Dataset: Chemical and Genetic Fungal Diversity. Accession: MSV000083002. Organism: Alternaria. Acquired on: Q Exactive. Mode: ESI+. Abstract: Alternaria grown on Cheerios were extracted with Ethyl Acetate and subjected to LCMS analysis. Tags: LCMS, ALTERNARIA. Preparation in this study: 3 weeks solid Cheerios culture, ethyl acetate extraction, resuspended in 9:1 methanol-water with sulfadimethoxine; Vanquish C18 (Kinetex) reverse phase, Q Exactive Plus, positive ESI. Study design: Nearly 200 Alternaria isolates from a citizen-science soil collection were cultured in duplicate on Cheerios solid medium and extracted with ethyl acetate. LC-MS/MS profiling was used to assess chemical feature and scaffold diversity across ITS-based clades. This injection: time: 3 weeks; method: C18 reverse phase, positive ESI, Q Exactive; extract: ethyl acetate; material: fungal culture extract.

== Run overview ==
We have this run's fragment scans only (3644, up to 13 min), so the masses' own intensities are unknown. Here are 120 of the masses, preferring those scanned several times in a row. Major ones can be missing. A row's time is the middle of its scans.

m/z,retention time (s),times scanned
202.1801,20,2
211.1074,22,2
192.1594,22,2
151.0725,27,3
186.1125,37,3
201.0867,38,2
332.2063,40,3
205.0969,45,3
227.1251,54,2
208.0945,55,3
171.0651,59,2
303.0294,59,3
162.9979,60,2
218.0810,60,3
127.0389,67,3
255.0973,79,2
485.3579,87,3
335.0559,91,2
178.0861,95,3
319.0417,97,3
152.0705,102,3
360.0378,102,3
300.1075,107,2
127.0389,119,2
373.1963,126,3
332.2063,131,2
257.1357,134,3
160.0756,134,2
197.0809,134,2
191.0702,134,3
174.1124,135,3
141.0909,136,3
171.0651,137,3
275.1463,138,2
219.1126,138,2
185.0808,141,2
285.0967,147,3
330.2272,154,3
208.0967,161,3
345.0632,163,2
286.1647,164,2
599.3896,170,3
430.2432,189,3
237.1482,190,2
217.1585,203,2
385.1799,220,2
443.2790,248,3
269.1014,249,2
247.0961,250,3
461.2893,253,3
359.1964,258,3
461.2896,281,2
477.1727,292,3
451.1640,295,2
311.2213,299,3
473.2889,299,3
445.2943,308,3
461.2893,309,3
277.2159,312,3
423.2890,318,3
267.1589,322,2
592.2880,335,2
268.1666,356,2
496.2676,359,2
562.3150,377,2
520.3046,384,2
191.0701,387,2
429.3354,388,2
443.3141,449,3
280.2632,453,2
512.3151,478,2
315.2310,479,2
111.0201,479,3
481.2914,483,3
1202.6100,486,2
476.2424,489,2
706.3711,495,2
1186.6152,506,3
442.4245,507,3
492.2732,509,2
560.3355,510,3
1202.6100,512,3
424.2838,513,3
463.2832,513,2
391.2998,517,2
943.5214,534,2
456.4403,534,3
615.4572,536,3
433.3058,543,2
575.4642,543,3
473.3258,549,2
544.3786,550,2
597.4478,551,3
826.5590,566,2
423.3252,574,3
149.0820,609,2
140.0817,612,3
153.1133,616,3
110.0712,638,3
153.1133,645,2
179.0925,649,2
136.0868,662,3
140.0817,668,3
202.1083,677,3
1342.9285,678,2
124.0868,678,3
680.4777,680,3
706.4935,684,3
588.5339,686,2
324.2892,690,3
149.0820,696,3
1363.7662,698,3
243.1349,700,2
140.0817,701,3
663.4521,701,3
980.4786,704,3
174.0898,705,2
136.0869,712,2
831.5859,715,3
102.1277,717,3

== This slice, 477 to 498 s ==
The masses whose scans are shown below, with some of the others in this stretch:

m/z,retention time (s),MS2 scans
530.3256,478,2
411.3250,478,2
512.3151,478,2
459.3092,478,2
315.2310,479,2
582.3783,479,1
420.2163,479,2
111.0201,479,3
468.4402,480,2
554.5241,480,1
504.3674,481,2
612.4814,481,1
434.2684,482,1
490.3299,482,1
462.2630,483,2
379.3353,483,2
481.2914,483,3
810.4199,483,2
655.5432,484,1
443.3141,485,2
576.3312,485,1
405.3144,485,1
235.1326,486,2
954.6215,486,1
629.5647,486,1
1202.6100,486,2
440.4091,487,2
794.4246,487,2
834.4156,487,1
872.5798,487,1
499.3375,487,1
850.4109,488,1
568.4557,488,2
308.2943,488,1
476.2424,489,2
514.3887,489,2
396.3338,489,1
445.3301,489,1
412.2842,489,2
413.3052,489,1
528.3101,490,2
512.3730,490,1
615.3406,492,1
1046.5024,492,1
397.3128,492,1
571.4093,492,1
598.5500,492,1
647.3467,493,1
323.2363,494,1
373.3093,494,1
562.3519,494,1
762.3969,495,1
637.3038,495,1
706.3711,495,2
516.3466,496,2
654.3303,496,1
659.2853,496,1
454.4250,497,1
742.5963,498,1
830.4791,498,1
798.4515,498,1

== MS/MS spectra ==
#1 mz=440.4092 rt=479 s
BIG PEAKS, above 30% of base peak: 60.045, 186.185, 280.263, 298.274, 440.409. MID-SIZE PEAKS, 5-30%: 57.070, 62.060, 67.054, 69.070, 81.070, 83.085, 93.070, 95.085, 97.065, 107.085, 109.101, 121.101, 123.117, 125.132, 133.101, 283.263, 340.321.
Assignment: Tentative composition C27H54NO3+. Confidence 0.68.
Fragment ions: 57.070: C4H9+ | 60.045: C2H6NO+ | 62.060: C2H8NO+ | 67.054: C5H7+ | 69.070: C5H9+ | 81.070: C6H9+ | 83.085: C6H11+ | 93.070: C7H9+ | 95.085: C7H11+ | 97.065: C6H9O+ | 107.085: C8H11+ | 109.101: C8H13+ | 123.117: C9H15+ | 125.132: C9H17+ | 133.101: C10H13+ | 186.185: C11H24NO+ | 280.263: C18H34NO+ | 283.263: C18H35O2+ | 298.274: C18H36NO2+ | 340.321: C21H42NO2+ | 440.409: precursor

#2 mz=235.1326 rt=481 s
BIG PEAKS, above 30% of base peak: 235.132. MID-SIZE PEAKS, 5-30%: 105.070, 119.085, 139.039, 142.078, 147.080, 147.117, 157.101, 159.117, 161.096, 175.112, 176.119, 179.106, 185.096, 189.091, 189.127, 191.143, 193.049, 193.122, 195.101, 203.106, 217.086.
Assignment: Composition C14H19O3+; not identified further. Confidence 0.99.
Candidates for C14H18O3 [M+H]+, with the chance of each: Phomenin B, CC=C(C)C=C(C)c1cc(OC)c(C)c(=O)o1 10% | CC=C(C)C=C(C)c1oc(=O)cc(OC)c1C 7% | other 83%
Fragment ions: 105.070: C8H9+ | 119.085: C9H11+ | 139.039: C7H7O3+ (loss of C7H12) | 142.078: C11H10+• | 147.080: C10H11O+ (loss of C4H8O2) | 147.117: C11H15+ (loss of C3H4O3) | 157.101: C12H13+ (loss of C2H6O3) | 159.117: C12H15+ (loss of C2H4O3) | 161.096: C11H13O+ (loss of C3H6O2) | 175.112: C12H15O+ (loss of C2H4O2) | 176.119: C12H16O+• | 179.106: C11H15O2+ (loss of C3H4O) | 185.096: C13H13O+ | 189.091: C12H13O2+ (loss of C2H6O) | 189.127: C13H17O+ (loss of CH2O2) | 191.143: C13H19O+ (loss of CO2) | 193.122: C12H17O2+ (loss of C2H2O) | 195.101: C11H15O3+ (loss of C3H4) | 203.106: C13H15O2+ (loss of CH4O) | 235.132: precursor

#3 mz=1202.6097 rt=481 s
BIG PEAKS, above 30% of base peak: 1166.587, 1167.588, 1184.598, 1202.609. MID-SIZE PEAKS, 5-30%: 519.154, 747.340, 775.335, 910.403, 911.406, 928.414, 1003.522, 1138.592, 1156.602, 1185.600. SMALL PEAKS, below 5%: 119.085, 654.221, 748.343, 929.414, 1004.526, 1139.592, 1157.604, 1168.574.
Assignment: Losses from the precursor: H2O to 1184.598, 2 H2O to 1166.587. No formula scored well. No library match.

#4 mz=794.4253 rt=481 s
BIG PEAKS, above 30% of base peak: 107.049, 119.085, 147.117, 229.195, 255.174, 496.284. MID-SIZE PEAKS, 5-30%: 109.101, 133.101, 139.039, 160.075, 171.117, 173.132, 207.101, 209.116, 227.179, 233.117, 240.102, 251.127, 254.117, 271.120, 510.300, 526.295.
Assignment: By mass alone: 173.132 C13H17+, 171.117 C13H15+, 147.117 C11H15+, 139.039 C7H7O3+, 133.101 C10H13+, 119.085 C9H11+, 109.101 C8H13+, 107.049 C7H7O+. No formula scored well. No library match.

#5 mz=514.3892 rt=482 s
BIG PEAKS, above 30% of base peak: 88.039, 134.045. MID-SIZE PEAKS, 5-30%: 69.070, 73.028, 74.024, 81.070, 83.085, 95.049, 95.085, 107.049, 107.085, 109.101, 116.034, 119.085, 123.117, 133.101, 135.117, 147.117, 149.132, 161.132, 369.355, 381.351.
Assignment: Likely formula C32H51NO4 ([M+H]+, ion C32H52NO4+). A better scan would help confirm this. Confidence 0.83.
Fragment ions: 69.070: C5H9+ | 73.028: C3H5O2+ | 74.024: C2H4NO2+ | 81.070: C6H9+ | 83.085: C6H11+ | 88.039: C3H6NO2+ | 95.049: C6H7O+ | 95.085: C7H11+ | 107.049: C7H7O+ | 107.085: C8H11+ | 109.101: C8H13+ | 116.034: C4H6NO3+ | 119.085: C9H11+ | 123.117: C9H15+ | 133.101: C10H13+ | 134.045: C4H8NO4+ | 135.117: C10H15+ | 147.117: C11H15+ | 149.132: C11H17+ | 161.132: C12H17+ | 381.351: C28H45+

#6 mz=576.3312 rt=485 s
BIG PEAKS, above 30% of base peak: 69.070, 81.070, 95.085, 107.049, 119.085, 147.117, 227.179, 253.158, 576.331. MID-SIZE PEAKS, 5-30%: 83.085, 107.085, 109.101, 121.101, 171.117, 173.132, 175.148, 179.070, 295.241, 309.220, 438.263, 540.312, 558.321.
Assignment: Formula only (level 4): ion C35H46NO6+; adduct uncertain.
Fragment ions: 69.070: C5H9+ | 81.070: C6H9+ | 83.085: C6H11+ | 95.085: C7H11+ | 107.049: C7H7O+ | 107.085: C8H11+ | 109.101: C8H13+ | 119.085: C9H11+ | 147.117: C11H15+ | 171.117: C13H15+ | 173.132: C13H17+ | 175.148: C13H19+ | 179.070: C10H11O3+ | 227.179: C17H23+ | 253.158: C18H21O+ | 295.241: C22H31+ | 309.220: C22H29O+ | 438.263: C27H36NO4+ | 540.312: C35H42NO4+ (loss of 2 H2O) | 558.321: C35H44NO5+ (loss of H2O) | 576.331: precursor

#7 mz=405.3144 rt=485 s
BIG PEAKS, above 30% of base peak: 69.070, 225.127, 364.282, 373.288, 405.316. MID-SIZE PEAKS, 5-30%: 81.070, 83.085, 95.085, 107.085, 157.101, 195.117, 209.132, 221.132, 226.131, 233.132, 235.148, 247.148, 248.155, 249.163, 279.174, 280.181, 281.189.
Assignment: Losses from the precursor: CH4O to 373.288. Tentative formulas, best first: C29H41O+ 0.85. Assuming C29H41O+: peaks explained: 373.288 C28H37+, 281.189 C20H25O+, 279.174 C20H23O+, 249.163 C19H21+, 247.148 C19H19+, 235.148 C18H19+, 233.132 C18H17+, 225.127 C16H17O+, 221.132 C17H17+, 209.132 C16H17+, 195.117 C15H15+, 157.101 C12H13+, 107.085 C8H11+, 95.085 C7H11+, 83.085 C6H11+, 81.070 C6H9+, 69.070 C5H9+. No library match.

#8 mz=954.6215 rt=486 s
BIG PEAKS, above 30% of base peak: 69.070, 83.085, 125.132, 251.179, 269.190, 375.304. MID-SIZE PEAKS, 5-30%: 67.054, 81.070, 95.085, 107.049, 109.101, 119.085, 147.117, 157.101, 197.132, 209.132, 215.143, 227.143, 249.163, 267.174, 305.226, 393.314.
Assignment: By mass alone: 157.101 C12H13+, 147.117 C11H15+, 125.132 C9H17+, 119.085 C9H11+, 109.101 C8H13+, 107.049 C7H7O+, 95.085 C7H11+, 83.085 C6H11+, 81.070 C6H9+, 69.070 C5H9+, 67.054 C5H7+. No formula scored well. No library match.

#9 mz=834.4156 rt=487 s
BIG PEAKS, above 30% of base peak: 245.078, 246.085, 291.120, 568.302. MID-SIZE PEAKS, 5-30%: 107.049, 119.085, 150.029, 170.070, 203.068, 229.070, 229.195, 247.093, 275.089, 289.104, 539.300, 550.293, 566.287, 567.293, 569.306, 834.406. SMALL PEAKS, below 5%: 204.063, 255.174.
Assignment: By mass alone: 119.085 C9H11+, 107.049 C7H7O+. No formula scored well. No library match.

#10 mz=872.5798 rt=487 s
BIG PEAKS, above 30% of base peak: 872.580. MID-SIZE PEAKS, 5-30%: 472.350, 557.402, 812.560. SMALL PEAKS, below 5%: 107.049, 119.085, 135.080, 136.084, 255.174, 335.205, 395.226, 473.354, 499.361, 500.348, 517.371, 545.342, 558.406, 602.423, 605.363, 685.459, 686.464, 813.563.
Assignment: Losses from the precursor: C2H4O2 to 812.560. By mass alone: 135.080 C9H11O+, 119.085 C9H11+, 107.049 C7H7O+. No formula scored well. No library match.

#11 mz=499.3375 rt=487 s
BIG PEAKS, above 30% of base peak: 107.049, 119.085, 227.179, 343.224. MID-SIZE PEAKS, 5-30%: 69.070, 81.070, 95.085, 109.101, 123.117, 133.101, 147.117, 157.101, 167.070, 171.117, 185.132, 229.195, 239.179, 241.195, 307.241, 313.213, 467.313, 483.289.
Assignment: By mass alone: 171.117 C13H15+, 157.101 C12H13+, 147.117 C11H15+, 133.101 C10H13+, 123.117 C9H15+, 119.085 C9H11+, 109.101 C8H13+, 107.049 C7H7O+, 95.085 C7H11+, 81.070 C6H9+, 69.070 C5H9+. No formula scored well. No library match.

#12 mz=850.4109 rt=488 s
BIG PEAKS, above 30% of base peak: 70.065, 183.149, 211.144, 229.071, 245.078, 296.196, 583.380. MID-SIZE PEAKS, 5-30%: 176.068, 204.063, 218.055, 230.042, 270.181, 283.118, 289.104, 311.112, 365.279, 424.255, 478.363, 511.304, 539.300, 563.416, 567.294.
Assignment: By mass alone: 70.065 C4H8N+. No formula scored well. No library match.

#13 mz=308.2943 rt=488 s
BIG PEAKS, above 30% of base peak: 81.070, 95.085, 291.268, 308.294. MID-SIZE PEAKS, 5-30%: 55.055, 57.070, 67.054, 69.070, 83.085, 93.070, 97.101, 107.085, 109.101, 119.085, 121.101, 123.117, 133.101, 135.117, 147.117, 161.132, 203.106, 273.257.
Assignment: Tentatively the lipid FA 20:2 amide (C20H37NO, [M+H]+). Confidence 0.58.
Fragment ions: 55.055: C4H7+ | 57.070: C4H9+ | 67.054: C5H7+ | 69.070: C5H9+ | 81.070: C6H9+ | 83.085: C6H11+ | 93.070: C7H9+ | 95.085: C7H11+ | 97.101: C7H13+ | 107.085: C8H11+ | 109.101: C8H13+ | 119.085: C9H11+ | 123.117: C9H15+ | 133.101: C10H13+ | 135.117: C10H15+ | 147.117: C11H15+ | 161.132: C12H17+ | 273.257: C20H33+ (loss of H2O + NH3) | 291.268: C20H35O+ (loss of NH3) | 308.294: precursor

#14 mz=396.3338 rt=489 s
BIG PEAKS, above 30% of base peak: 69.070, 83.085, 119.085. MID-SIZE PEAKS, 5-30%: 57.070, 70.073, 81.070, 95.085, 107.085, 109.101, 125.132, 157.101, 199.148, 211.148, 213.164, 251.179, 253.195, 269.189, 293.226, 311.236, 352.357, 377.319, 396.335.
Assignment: By mass alone: 157.101 C12H13+, 125.132 C9H17+, 119.085 C9H11+, 109.101 C8H13+, 107.085 C8H11+, 95.085 C7H11+, 83.085 C6H11+, 81.070 C6H9+, 69.070 C5H9+, 57.070 C4H9+. No formula scored well. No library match.

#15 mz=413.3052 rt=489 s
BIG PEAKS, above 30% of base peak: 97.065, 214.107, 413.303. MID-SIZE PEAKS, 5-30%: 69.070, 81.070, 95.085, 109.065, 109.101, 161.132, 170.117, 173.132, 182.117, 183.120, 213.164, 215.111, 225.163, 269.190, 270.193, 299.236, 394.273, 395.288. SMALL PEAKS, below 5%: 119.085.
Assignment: Tentative composition C27H41O3+. Confidence 0.57.
Candidates for C27H40O3 [M+H]+, with the chance of each: spirost-4-en-3-one, CC1CCC2(OC1)OC1CC3C4CCC5=CC(=O)CCC5(C)C4CCC3(C)C1C2C 44% | other 56%
Fragment ions: 69.070: C5H9+ | 81.070: C6H9+ | 95.085: C7H11+ | 97.065: C6H9O+ | 109.065: C7H9O+ | 109.101: C8H13+ | 119.085: C9H11+ | 161.132: C12H17+ | 173.132: C13H17+ | 213.164: C16H21+ | 225.163: C17H21+ | 269.190: C19H25O+ | 299.236: C21H31O+ | 413.303: precursor

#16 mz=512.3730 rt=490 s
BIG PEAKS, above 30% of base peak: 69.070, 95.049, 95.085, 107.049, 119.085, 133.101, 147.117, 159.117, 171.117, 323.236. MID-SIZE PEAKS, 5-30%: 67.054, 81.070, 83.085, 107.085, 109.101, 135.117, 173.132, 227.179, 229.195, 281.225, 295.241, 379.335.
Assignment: Composition C32H50NO4+; not identified further. A better scan would help confirm this. Confidence 0.92.
Fragment ions: 67.054: C5H7+ | 69.070: C5H9+ | 81.070: C6H9+ | 83.085: C6H11+ | 95.049: C6H7O+ | 95.085: C7H11+ | 107.049: C7H7O+ | 107.085: C8H11+ | 109.101: C8H13+ | 119.085: C9H11+ | 133.101: C10H13+ | 135.117: C10H15+ | 147.117: C11H15+ | 159.117: C12H15+ | 171.117: C13H15+ | 173.132: C13H17+ | 227.179: C17H23+ | 229.195: C17H25+ | 281.225: C21H29+ | 295.241: C22H31+ | 323.236: C23H31O+ | 379.335: C28H43+

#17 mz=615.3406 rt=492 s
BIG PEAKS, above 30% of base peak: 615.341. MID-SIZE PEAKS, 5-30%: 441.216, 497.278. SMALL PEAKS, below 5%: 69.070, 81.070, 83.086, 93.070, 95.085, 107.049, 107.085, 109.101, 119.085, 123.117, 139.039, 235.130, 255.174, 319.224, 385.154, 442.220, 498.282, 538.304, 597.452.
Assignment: By mass alone: 139.039 C7H7O3+, 123.117 C9H15+, 119.085 C9H11+, 109.101 C8H13+, 107.085 C8H11+, 107.049 C7H7O+, 95.085 C7H11+, 93.070 C7H9+, 81.070 C6H9+, 69.070 C5H9+. No formula scored well. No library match.

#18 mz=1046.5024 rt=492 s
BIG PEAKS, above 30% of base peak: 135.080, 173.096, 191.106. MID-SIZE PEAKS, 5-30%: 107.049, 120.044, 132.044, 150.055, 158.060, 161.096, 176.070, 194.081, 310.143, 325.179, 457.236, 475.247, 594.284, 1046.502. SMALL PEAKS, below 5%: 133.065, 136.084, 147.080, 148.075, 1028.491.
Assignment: Likely formula C64H71NO12 ([M+H]+, ion C64H72NO12+). Confidence 0.78.
Candidates for C64H71NO12 [M+H]+, with the chance of each: CC(C)(c1ccc(OCC(O)CNc2ccccc2C(=O)O)cc1)c1ccc(OCC(O)COc2ccc(C(C)(C)c3ccc(OCC(O)COc4ccc(C(C)(C)c5ccc(OCC6CO6)cc5)cc4)cc3)cc2)cc1 (in silico) 20% | other 80%
Fragment ions: 107.049: C7H7O+ | 120.044: C7H6NO+ | 132.044: C8H6NO+ | 133.065: C9H9O+ | 135.080: C9H11O+ | 147.080: C10H11O+ | 148.075: C9H10NO+ | 150.055: C8H8NO2+ | 158.060: C10H8NO+ | 161.096: C11H13O+ | 173.096: C12H13O+ | 176.070: C10H10NO2+ | 191.106: C12H15O2+ | 194.081: C10H12NO3+ | 310.143: C19H20NO3+ | 325.179: C21H25O3+ | 457.236: C30H33O4+ | 475.247: C30H35O5+ | 594.284: C37H40NO6+ | 1046.502: precursor

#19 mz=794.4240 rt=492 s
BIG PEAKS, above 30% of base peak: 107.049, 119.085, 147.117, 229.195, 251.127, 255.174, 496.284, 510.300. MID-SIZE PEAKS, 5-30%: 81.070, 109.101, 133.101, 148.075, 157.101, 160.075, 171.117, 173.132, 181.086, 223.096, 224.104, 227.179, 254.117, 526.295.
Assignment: By mass alone: 173.132 C13H17+, 171.117 C13H15+, 157.101 C12H13+, 147.117 C11H15+, 133.101 C10H13+, 119.085 C9H11+, 109.101 C8H13+, 107.049 C7H7O+, 81.070 C6H9+. No formula scored well. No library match.

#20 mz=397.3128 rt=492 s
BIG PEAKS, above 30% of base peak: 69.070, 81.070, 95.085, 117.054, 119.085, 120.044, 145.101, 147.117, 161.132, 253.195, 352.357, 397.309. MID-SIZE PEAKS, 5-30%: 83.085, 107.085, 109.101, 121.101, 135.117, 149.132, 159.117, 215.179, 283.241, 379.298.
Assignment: By mass alone: 161.132 C12H17+, 159.117 C12H15+, 149.132 C11H17+, 147.117 C11H15+, 145.101 C11H13+, 135.117 C10H15+, 119.085 C9H11+, 117.054 C5H9O3+, 109.101 C8H13+, 107.085 C8H11+, 95.085 C7H11+, 83.085 C6H11+, 81.070 C6H9+, 69.070 C5H9+. No formula scored well. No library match.

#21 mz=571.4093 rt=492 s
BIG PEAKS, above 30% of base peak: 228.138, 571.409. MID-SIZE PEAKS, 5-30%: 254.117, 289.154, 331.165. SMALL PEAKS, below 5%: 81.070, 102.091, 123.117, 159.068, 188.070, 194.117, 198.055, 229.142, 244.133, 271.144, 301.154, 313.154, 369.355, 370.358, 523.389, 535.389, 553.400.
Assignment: Formula only (level 4): ion C34H55N2O5+; adduct uncertain.
Fragment ions: 81.070: C6H9+ | 102.091: C5H12NO+ | 123.117: C9H15+ | 188.070: C11H10NO2+ | 194.117: C11H16NO2+ | 198.055: C12H8NO2+ | 228.138: C15H18NO+ | 244.133: C15H18NO2+ | 254.117: C16H16NO2+ | 271.144: C16H19N2O2+ | 289.154: C16H21N2O3+ | 301.154: C17H21N2O3+ | 313.154: C18H21N2O3+ | 331.165: C18H23N2O4+ | 370.358: C27H46+• | 523.389: C33H51N2O3+ (loss of CH4O2) | 535.389: C34H51N2O3+ (loss of 2 H2O) | 553.400: C34H53N2O4+ (loss of H2O) | 571.409: precursor

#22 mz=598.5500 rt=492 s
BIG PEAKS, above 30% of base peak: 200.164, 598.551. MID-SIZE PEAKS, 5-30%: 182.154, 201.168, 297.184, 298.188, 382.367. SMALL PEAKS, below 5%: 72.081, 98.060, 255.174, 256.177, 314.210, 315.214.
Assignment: Tentative composition C35H72N3O4+. Confidence 0.50.
Fragment ions: 182.154: C11H20NO+ | 200.164: C11H22NO2+ | 382.367: C24H48NO2+ | 598.551: precursor

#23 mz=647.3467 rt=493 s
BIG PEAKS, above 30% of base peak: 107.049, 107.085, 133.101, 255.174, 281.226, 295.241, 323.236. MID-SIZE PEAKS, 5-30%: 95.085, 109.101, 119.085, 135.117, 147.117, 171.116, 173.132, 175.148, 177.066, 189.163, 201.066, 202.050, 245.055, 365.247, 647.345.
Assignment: By mass alone: 173.132 C13H17+, 171.116 C13H15+, 147.117 C11H15+, 135.117 C10H15+, 133.101 C10H13+, 119.085 C9H11+, 109.101 C8H13+, 107.085 C8H11+, 107.049 C7H7O+, 95.085 C7H11+. Tentative formulas, best first: C41H47N2O5+ 0.27. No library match.

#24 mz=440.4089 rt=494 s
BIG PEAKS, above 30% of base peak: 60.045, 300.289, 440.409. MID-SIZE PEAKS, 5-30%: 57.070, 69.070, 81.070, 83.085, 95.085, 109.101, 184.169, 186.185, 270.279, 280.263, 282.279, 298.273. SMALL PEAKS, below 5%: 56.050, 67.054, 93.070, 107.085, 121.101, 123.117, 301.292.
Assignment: Tentative composition C27H54NO3+. Confidence 0.68.
Fragment ions: 57.070: C4H9+ | 60.045: C2H6NO+ | 67.054: C5H7+ | 69.070: C5H9+ | 81.070: C6H9+ | 83.085: C6H11+ | 95.085: C7H11+ | 107.085: C8H11+ | 109.101: C8H13+ | 123.117: C9H15+ | 184.169: C11H22NO+ | 186.185: C11H24NO+ | 270.279: C17H36NO+ | 280.263: C18H34NO+ | 282.279: C18H36NO+ | 298.273: C18H36NO2+ | 300.289: C18H38NO2+ | 440.409: precursor

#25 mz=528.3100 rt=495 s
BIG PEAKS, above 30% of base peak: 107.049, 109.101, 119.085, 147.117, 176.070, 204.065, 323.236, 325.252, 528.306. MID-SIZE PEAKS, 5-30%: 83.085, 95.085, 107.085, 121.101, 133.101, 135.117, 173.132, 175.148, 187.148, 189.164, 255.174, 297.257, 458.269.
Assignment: Tentative formulas, best first: C34H42NO4+ 0.85; C26H46N3O6S+ 0.14. Assuming C34H42NO4+: assigned product ions: 458.269 C30H36NO3+, 325.252 C23H33O+, 323.236 C23H31O+, 297.257 C22H33+, 255.174 C18H23O+, 204.065 C11H10NO3+, 189.164 C14H21+, 187.148 C14H19+, 176.070 C10H10NO2+, 175.148 C13H19+, 173.132 C13H17+, 147.117 C11H15+, 135.117 C10H15+, 133.101 C10H13+, 119.085 C9H11+, 109.101 C8H13+, 107.085 C8H11+, 107.049 C7H7O+, 95.085 C7H11+, 83.085 C6H11+. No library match.

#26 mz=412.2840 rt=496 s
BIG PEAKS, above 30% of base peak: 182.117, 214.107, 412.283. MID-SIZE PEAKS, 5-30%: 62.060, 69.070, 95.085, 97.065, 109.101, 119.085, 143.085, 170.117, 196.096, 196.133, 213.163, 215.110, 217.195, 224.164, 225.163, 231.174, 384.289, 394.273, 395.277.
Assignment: Composition C26H38NO3+; not identified further. Confidence 0.99.
Fragment ions: 62.060: C2H8NO+ | 69.070: C5H9+ | 95.085: C7H11+ | 97.065: C6H9O+ | 109.101: C8H13+ | 119.085: C9H11+ | 143.085: C11H11+ | 170.117: C9H16NO2+ | 182.117: C10H16NO2+ | 196.096: C10H14NO3+ | 196.133: C11H18NO2+ | 213.163: C16H21+ | 217.195: C16H25+ | 224.164: C13H22NO2+ | 225.163: C17H21+ | 231.174: C16H23O+ | 384.289: C25H38NO2+ (loss of CO) | 394.273: C26H36NO2+ (loss of H2O) | 412.283: precursor

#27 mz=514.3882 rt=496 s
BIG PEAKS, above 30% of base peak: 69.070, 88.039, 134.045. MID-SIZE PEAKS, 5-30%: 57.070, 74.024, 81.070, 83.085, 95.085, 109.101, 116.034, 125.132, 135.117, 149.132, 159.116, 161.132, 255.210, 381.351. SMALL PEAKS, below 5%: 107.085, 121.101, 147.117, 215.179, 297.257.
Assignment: Composition C32H52NO4+; not identified further. Confidence 0.94.
Fragment ions: 57.070: C4H9+ | 69.070: C5H9+ | 74.024: C2H4NO2+ | 81.070: C6H9+ | 83.085: C6H11+ | 88.039: C3H6NO2+ | 95.085: C7H11+ | 107.085: C8H11+ | 109.101: C8H13+ | 116.034: C4H6NO3+ | 125.132: C9H17+ | 134.045: C4H8NO4+ | 135.117: C10H15+ | 147.117: C11H15+ | 149.132: C11H17+ | 159.116: C12H15+ | 161.132: C12H17+ | 215.179: C16H23+ | 255.210: C19H27+ | 297.257: C22H33+ | 381.351: C28H45+

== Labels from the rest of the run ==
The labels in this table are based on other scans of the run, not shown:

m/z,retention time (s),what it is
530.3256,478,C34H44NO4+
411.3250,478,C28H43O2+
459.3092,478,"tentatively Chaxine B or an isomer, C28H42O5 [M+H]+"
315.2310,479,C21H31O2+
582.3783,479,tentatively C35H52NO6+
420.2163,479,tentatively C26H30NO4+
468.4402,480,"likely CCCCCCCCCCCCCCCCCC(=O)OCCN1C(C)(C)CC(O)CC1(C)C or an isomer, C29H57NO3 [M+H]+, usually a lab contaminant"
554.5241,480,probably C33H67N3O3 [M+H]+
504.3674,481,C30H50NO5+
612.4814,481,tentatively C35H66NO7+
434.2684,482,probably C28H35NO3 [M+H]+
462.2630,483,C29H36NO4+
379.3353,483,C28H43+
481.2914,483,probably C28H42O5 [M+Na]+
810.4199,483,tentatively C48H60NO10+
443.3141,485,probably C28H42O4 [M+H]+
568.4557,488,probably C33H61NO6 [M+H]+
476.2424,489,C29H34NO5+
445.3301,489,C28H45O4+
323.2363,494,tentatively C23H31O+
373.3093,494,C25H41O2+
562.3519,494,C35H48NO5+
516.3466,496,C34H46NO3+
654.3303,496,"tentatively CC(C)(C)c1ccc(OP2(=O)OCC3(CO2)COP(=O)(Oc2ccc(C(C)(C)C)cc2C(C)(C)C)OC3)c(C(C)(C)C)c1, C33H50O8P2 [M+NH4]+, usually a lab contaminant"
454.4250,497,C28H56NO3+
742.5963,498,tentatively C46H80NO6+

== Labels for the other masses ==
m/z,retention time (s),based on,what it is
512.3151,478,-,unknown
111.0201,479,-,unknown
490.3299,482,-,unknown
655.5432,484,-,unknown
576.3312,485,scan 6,C35H46NO6+
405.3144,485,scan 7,unknown
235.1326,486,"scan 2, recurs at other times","C14H19O3+ (perhaps background, or a peak's tail)"
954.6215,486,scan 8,unknown
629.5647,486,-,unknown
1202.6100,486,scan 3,unknown
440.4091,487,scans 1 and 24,tentatively C27H54NO3+
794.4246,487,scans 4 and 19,unknown
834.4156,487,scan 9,unknown
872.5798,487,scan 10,unknown
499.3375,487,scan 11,unknown
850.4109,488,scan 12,unknown
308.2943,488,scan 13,"tentatively FA 20:2 amide, C20H37NO [M+H]+"
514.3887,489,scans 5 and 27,probably C32H51NO4 [M+H]+
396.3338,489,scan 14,unknown
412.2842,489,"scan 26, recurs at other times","C26H38NO3+ (perhaps background, or a peak's tail)"
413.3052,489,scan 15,tentatively C27H41O3+
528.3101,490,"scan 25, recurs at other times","unknown (perhaps background, or a peak's tail)"
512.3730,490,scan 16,probably C32H50NO4+
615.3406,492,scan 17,unknown
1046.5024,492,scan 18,probably C64H71NO12 [M+H]+
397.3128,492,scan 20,unknown
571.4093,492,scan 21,C34H55N2O5+
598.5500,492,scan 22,tentatively C35H72N3O4+
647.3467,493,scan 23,unknown
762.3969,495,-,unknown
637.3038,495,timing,"probably [M+H]+ of the molecule that gives 654.3303 (C33H50O8P2), usually a lab contaminant"
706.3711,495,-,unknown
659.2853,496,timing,"probably [M+Na]+ of the molecule that gives 654.3303 (C33H50O8P2), usually a lab contaminant"
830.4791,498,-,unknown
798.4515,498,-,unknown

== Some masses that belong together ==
- At 496 s, 3 masses probably come from one molecule, tentatively CC(C)(C)c1ccc(OP2(=O)OCC3(CO2)COP(=O)(Oc2ccc(C(C)(C)C)cc2C(C)(C)C)OC3)c(C(C)(C)C)c1 (C33H50O8P2), usually a lab contaminant: 654.3303 [M+NH4]+, 637.3038 [M+H]+ and 659.2853 [M+Na]+.